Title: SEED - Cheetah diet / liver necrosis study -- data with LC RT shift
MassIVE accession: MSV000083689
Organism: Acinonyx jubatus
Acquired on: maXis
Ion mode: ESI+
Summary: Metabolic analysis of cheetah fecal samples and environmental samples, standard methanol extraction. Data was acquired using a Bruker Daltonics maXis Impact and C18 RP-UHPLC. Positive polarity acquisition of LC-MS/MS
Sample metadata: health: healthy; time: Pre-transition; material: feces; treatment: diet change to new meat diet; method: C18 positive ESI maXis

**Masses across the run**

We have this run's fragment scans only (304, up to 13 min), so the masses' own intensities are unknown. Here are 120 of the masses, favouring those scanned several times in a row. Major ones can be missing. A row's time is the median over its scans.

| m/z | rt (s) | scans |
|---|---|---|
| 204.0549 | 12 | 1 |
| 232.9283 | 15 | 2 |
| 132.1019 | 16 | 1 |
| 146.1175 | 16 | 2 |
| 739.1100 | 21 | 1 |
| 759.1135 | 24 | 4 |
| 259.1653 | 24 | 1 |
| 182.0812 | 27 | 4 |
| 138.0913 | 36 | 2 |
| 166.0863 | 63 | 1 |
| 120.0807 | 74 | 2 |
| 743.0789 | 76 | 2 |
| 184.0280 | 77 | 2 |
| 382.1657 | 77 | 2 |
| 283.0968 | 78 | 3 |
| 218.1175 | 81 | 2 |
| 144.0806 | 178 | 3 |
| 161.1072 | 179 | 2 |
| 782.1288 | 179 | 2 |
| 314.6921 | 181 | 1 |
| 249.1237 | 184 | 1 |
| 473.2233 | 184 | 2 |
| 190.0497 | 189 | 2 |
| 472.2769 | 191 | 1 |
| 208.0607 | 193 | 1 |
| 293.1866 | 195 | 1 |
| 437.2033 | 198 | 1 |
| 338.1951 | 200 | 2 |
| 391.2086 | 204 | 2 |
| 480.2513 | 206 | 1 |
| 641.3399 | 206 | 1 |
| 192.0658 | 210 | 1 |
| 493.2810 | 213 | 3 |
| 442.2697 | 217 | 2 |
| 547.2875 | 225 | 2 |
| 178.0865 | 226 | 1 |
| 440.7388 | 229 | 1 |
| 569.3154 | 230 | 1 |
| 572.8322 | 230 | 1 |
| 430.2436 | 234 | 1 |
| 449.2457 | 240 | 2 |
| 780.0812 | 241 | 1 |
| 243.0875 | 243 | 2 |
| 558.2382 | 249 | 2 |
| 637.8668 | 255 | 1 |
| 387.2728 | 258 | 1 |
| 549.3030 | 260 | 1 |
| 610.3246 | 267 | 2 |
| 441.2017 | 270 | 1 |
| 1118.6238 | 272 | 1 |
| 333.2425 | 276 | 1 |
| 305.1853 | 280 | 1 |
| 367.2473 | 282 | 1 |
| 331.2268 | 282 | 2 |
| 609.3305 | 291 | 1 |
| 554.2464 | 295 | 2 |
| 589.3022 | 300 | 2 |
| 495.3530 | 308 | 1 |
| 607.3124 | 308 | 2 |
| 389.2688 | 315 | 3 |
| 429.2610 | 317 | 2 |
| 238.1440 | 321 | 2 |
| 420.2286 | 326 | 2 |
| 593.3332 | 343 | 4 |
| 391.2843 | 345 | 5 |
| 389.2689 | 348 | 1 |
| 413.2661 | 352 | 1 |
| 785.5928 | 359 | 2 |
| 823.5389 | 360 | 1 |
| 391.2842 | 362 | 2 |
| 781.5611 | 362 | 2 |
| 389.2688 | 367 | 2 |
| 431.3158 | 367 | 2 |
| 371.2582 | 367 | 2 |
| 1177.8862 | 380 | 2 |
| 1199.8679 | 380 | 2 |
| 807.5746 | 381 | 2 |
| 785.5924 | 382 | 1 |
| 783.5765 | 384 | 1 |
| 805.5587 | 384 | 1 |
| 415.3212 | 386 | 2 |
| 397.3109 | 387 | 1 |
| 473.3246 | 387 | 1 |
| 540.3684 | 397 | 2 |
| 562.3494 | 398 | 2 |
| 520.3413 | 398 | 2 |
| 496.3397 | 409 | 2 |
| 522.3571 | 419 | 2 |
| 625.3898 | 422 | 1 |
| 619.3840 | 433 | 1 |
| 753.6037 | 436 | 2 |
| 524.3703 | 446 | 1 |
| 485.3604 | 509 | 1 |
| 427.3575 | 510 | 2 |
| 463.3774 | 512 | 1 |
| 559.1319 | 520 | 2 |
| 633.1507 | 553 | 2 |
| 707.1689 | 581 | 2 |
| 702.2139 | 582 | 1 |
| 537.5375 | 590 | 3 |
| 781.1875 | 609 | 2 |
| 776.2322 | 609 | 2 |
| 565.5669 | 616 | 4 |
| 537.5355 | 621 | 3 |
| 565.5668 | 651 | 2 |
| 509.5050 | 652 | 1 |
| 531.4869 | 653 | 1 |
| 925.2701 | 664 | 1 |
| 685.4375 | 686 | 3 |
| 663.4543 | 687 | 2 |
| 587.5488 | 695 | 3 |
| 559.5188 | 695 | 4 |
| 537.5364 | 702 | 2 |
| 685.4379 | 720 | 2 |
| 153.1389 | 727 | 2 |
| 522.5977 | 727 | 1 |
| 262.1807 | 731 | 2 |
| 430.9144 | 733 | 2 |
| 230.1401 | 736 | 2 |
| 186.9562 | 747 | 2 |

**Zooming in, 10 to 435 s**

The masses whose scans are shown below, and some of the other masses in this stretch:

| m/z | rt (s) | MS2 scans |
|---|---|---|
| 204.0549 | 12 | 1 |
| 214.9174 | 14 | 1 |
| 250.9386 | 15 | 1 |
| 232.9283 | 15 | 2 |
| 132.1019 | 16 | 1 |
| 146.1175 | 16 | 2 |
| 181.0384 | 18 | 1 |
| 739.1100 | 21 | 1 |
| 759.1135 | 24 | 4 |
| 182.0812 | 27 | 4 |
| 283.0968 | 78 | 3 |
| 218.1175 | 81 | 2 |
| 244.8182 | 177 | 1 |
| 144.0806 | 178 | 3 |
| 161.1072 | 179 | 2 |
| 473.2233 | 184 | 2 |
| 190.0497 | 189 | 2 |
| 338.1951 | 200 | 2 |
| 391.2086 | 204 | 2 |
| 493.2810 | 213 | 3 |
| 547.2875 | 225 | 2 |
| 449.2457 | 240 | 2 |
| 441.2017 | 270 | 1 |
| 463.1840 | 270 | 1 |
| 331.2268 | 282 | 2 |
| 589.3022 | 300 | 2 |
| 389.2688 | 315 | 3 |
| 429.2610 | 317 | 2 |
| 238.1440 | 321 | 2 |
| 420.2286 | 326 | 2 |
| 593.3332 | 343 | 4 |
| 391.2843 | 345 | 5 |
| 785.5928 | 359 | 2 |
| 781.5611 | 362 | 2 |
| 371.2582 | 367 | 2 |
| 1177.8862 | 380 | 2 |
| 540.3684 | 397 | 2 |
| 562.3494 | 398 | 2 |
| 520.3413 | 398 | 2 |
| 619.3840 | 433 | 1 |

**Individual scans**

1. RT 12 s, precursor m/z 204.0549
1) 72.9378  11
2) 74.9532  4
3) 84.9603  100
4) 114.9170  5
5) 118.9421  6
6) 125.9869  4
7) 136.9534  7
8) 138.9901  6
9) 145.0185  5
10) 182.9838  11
Likely inorganic or metal-containing ion. This scan alone may not settle the call. Estimated probability 0.78.

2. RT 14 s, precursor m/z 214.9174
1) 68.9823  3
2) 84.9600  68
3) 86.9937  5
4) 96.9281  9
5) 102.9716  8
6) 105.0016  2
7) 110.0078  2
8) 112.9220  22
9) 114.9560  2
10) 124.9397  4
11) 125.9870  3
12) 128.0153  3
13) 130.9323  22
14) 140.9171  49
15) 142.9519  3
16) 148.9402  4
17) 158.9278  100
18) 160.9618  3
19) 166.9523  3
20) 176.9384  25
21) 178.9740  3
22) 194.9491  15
Likely inorganic or metal-containing ion. Estimated probability 0.80.

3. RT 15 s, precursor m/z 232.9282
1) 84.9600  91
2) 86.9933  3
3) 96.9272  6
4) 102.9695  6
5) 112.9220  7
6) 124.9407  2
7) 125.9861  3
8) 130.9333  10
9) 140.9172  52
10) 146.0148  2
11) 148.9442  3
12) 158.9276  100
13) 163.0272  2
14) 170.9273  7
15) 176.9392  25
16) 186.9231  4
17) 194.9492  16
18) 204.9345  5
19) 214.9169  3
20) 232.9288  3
Likely inorganic or metal-containing ion. Estimated probability 0.80.

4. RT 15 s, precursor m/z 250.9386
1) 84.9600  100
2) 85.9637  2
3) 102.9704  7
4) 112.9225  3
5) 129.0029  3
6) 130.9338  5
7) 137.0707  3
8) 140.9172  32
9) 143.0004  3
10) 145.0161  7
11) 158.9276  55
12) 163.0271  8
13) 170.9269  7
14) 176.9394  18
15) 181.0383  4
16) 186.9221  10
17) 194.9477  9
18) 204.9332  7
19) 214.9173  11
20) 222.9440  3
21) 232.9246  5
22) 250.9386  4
Likely inorganic or metal-containing ion. Estimated probability 0.80.

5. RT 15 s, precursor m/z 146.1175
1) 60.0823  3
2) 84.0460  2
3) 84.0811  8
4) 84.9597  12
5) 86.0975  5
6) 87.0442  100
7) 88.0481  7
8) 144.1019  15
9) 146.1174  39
[M]+ of C7H16NO2; best candidate, uncertain: Acetylcholine, CC(=O)OCC[N+](C)(C)C. Estimated probability 0.57.
Annotated peaks:
- 146.1174 C7H16NO2+ precursor
- 87.0442 C4H7O2+ (C3H9N lost)
- 84.0811 C5H10N+ (C2H6O2 lost)
Ranked candidates for C7H16NO2 [M]+:
- Acetylcholine, CC(=O)OCC[N+](C)(C)C (0.57)
- Deoxycarnitine, C[N+](C)(C)CCCC(=O)O (0.09)
- not listed (0.34)

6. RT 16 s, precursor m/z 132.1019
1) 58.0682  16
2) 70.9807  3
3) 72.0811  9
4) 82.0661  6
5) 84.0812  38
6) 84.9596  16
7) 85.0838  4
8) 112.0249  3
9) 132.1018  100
Likely formula C6H13NO2 ([M+H]+, ion C6H14NO2+). This scan alone may not settle the call. Estimated probability 0.79.
Annotated peaks:
- 132.1018 C6H14NO2+ precursor
- 84.0812 C5H10N+ (CH4O2 lost)
- 72.0811 C4H10N+ (C2H4O2 lost)

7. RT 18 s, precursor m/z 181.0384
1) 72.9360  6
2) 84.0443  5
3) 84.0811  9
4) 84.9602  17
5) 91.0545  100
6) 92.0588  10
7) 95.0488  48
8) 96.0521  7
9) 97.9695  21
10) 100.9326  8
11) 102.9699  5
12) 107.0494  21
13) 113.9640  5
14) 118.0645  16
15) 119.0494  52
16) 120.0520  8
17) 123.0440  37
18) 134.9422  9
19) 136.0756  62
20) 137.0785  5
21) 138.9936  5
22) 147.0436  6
Likely inorganic or metal-containing ion. This scan alone may not settle the call. Estimated probability 0.78.

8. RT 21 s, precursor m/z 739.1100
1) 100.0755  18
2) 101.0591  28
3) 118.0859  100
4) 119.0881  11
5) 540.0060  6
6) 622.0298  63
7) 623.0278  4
Fragments with one fitting formula: 118.0859 C5H12NO2+, 100.0755 C5H10NO+.

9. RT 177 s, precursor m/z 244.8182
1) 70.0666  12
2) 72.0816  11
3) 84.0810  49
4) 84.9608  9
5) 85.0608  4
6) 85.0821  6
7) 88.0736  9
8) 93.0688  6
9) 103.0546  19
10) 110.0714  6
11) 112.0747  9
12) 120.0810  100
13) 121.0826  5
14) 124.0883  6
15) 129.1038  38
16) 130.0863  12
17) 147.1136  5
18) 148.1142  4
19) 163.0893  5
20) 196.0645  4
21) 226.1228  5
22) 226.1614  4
Unknown.

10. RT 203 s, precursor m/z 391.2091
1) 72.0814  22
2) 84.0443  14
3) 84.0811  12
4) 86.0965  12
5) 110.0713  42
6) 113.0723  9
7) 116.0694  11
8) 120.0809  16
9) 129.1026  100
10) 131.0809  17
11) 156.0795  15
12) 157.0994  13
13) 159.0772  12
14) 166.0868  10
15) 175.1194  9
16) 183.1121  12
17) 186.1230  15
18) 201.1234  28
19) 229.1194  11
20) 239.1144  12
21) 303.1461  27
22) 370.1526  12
Fragments with one fitting formula: 131.0809 C5H11N2O2+, 129.1026 C6H13N2O+, 120.0809 C8H10N+, 110.0713 C5H8N3+, 86.0965 C5H12N+, 84.0811 C5H10N+, 84.0443 C4H6NO+. Often a marker: 120.0809 (phenylalanine immonium), 110.0713 (histidine immonium); isomers are possible.

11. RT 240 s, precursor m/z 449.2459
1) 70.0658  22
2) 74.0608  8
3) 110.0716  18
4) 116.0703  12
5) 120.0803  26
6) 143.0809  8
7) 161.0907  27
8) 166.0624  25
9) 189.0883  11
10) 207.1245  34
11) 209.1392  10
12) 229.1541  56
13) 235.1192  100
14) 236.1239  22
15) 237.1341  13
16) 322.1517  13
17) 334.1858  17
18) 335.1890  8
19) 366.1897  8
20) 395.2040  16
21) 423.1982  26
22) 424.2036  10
Probably not a sample metabolite as such: magnesium adduct ion, MgC17H37N4O8+. Estimated probability 0.81.

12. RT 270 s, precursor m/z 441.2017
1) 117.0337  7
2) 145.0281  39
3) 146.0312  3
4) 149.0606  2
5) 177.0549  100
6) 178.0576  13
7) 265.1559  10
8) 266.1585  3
Level 3: C24H28N2O6 | [M+H]+ | Diferuloyl putrescine or isomer | COc1cc(C=CC(=O)NCCCCNC(=O)C=Cc2ccc(O)c(OC)c2)ccc1O.
Annotated peaks:
- 177.0549 C10H9O3+
- 145.0281 C9H5O2+
- 117.0337 C8H5O+

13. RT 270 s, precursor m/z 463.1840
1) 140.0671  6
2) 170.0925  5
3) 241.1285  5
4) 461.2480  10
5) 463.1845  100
Comes out with scan 12, and together they fit one molecule, C24H28N2O6, as [M+H]+ there and [M+Na]+ here. So this ion is probably C24H28N2NaO6+.

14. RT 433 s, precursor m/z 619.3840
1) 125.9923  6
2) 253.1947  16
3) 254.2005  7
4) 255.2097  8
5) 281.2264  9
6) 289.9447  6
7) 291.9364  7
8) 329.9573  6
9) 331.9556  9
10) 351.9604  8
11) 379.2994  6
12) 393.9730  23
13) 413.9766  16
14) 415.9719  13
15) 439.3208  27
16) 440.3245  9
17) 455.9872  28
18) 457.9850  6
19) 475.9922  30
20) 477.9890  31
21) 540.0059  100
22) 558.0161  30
Ion formula probably C35H55O9+. This ion alone may not settle the call. Some main peaks are unassigned, so the spectrum may be mixed.

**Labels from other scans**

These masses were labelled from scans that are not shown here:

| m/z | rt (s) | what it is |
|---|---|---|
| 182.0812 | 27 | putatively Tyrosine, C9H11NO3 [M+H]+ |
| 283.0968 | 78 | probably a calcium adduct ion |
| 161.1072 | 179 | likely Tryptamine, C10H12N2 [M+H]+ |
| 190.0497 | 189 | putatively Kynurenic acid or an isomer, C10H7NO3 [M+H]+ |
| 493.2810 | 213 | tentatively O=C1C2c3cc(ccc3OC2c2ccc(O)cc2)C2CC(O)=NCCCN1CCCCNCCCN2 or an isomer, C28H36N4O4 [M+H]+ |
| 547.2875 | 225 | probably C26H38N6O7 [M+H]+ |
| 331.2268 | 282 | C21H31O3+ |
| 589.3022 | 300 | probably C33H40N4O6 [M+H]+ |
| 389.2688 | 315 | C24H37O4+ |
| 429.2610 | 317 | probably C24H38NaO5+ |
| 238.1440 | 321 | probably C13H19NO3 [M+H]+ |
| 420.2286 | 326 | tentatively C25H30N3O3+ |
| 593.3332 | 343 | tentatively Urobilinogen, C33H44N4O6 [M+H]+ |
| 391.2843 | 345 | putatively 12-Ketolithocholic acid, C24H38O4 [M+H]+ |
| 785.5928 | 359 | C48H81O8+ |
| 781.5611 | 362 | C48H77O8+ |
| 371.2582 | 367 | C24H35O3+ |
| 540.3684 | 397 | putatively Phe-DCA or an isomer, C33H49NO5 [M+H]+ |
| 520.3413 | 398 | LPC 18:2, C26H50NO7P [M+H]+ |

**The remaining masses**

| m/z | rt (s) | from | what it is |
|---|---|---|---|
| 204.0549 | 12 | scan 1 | probably an inorganic or metal-containing ion |
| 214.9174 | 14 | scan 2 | probably an inorganic or metal-containing ion |
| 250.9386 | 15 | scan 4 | probably an inorganic or metal-containing ion |
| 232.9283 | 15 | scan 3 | probably an inorganic or metal-containing ion |
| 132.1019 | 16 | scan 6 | probably C6H13NO2 [M+H]+ |
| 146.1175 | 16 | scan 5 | tentatively Acetylcholine, C7H16NO2 [M]+ |
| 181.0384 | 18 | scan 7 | probably an inorganic or metal-containing ion |
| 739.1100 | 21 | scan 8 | unlabelled |
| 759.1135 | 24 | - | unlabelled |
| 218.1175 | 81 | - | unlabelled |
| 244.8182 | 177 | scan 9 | unlabelled |
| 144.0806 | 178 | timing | probably [M+H-NH3]+ of the molecule that gives 161.1072 (likely Tryptamine) |
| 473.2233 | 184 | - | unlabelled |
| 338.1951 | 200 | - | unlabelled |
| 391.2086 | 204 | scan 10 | unlabelled |
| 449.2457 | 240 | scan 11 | probably a magnesium adduct ion |
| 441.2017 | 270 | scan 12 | tentatively Diferuloyl putrescine or an isomer, C24H28N2O6 [M+H]+ |
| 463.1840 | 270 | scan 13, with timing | probably [M+Na]+ of the molecule that gives 441.2017 (tentatively Diferuloyl putrescine or an isomer) |
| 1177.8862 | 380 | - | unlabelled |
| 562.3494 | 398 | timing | probably [M+Na]+ of the molecule that gives 540.3684 (putatively Phe-DCA or an isomer) |
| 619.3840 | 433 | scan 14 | tentatively C35H55O9+ (the spectrum may be mixed) |

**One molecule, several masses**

- At 179 s, 2 masses probably come from one molecule, likely Tryptamine (C10H12N2): 161.1072 [M+H]+ and 144.0806 [M+H-NH3]+.
- At 270 s, 2 masses probably come from one molecule, tentatively Diferuloyl putrescine or an isomer (C24H28N2O6): 441.2017 [M+H]+ and 463.1840 [M+Na]+.
- At 397 s, 2 masses probably come from one molecule, putatively Phe-DCA or an isomer (C33H49NO5): 540.3684 [M+H]+ and 562.3494 [M+Na]+.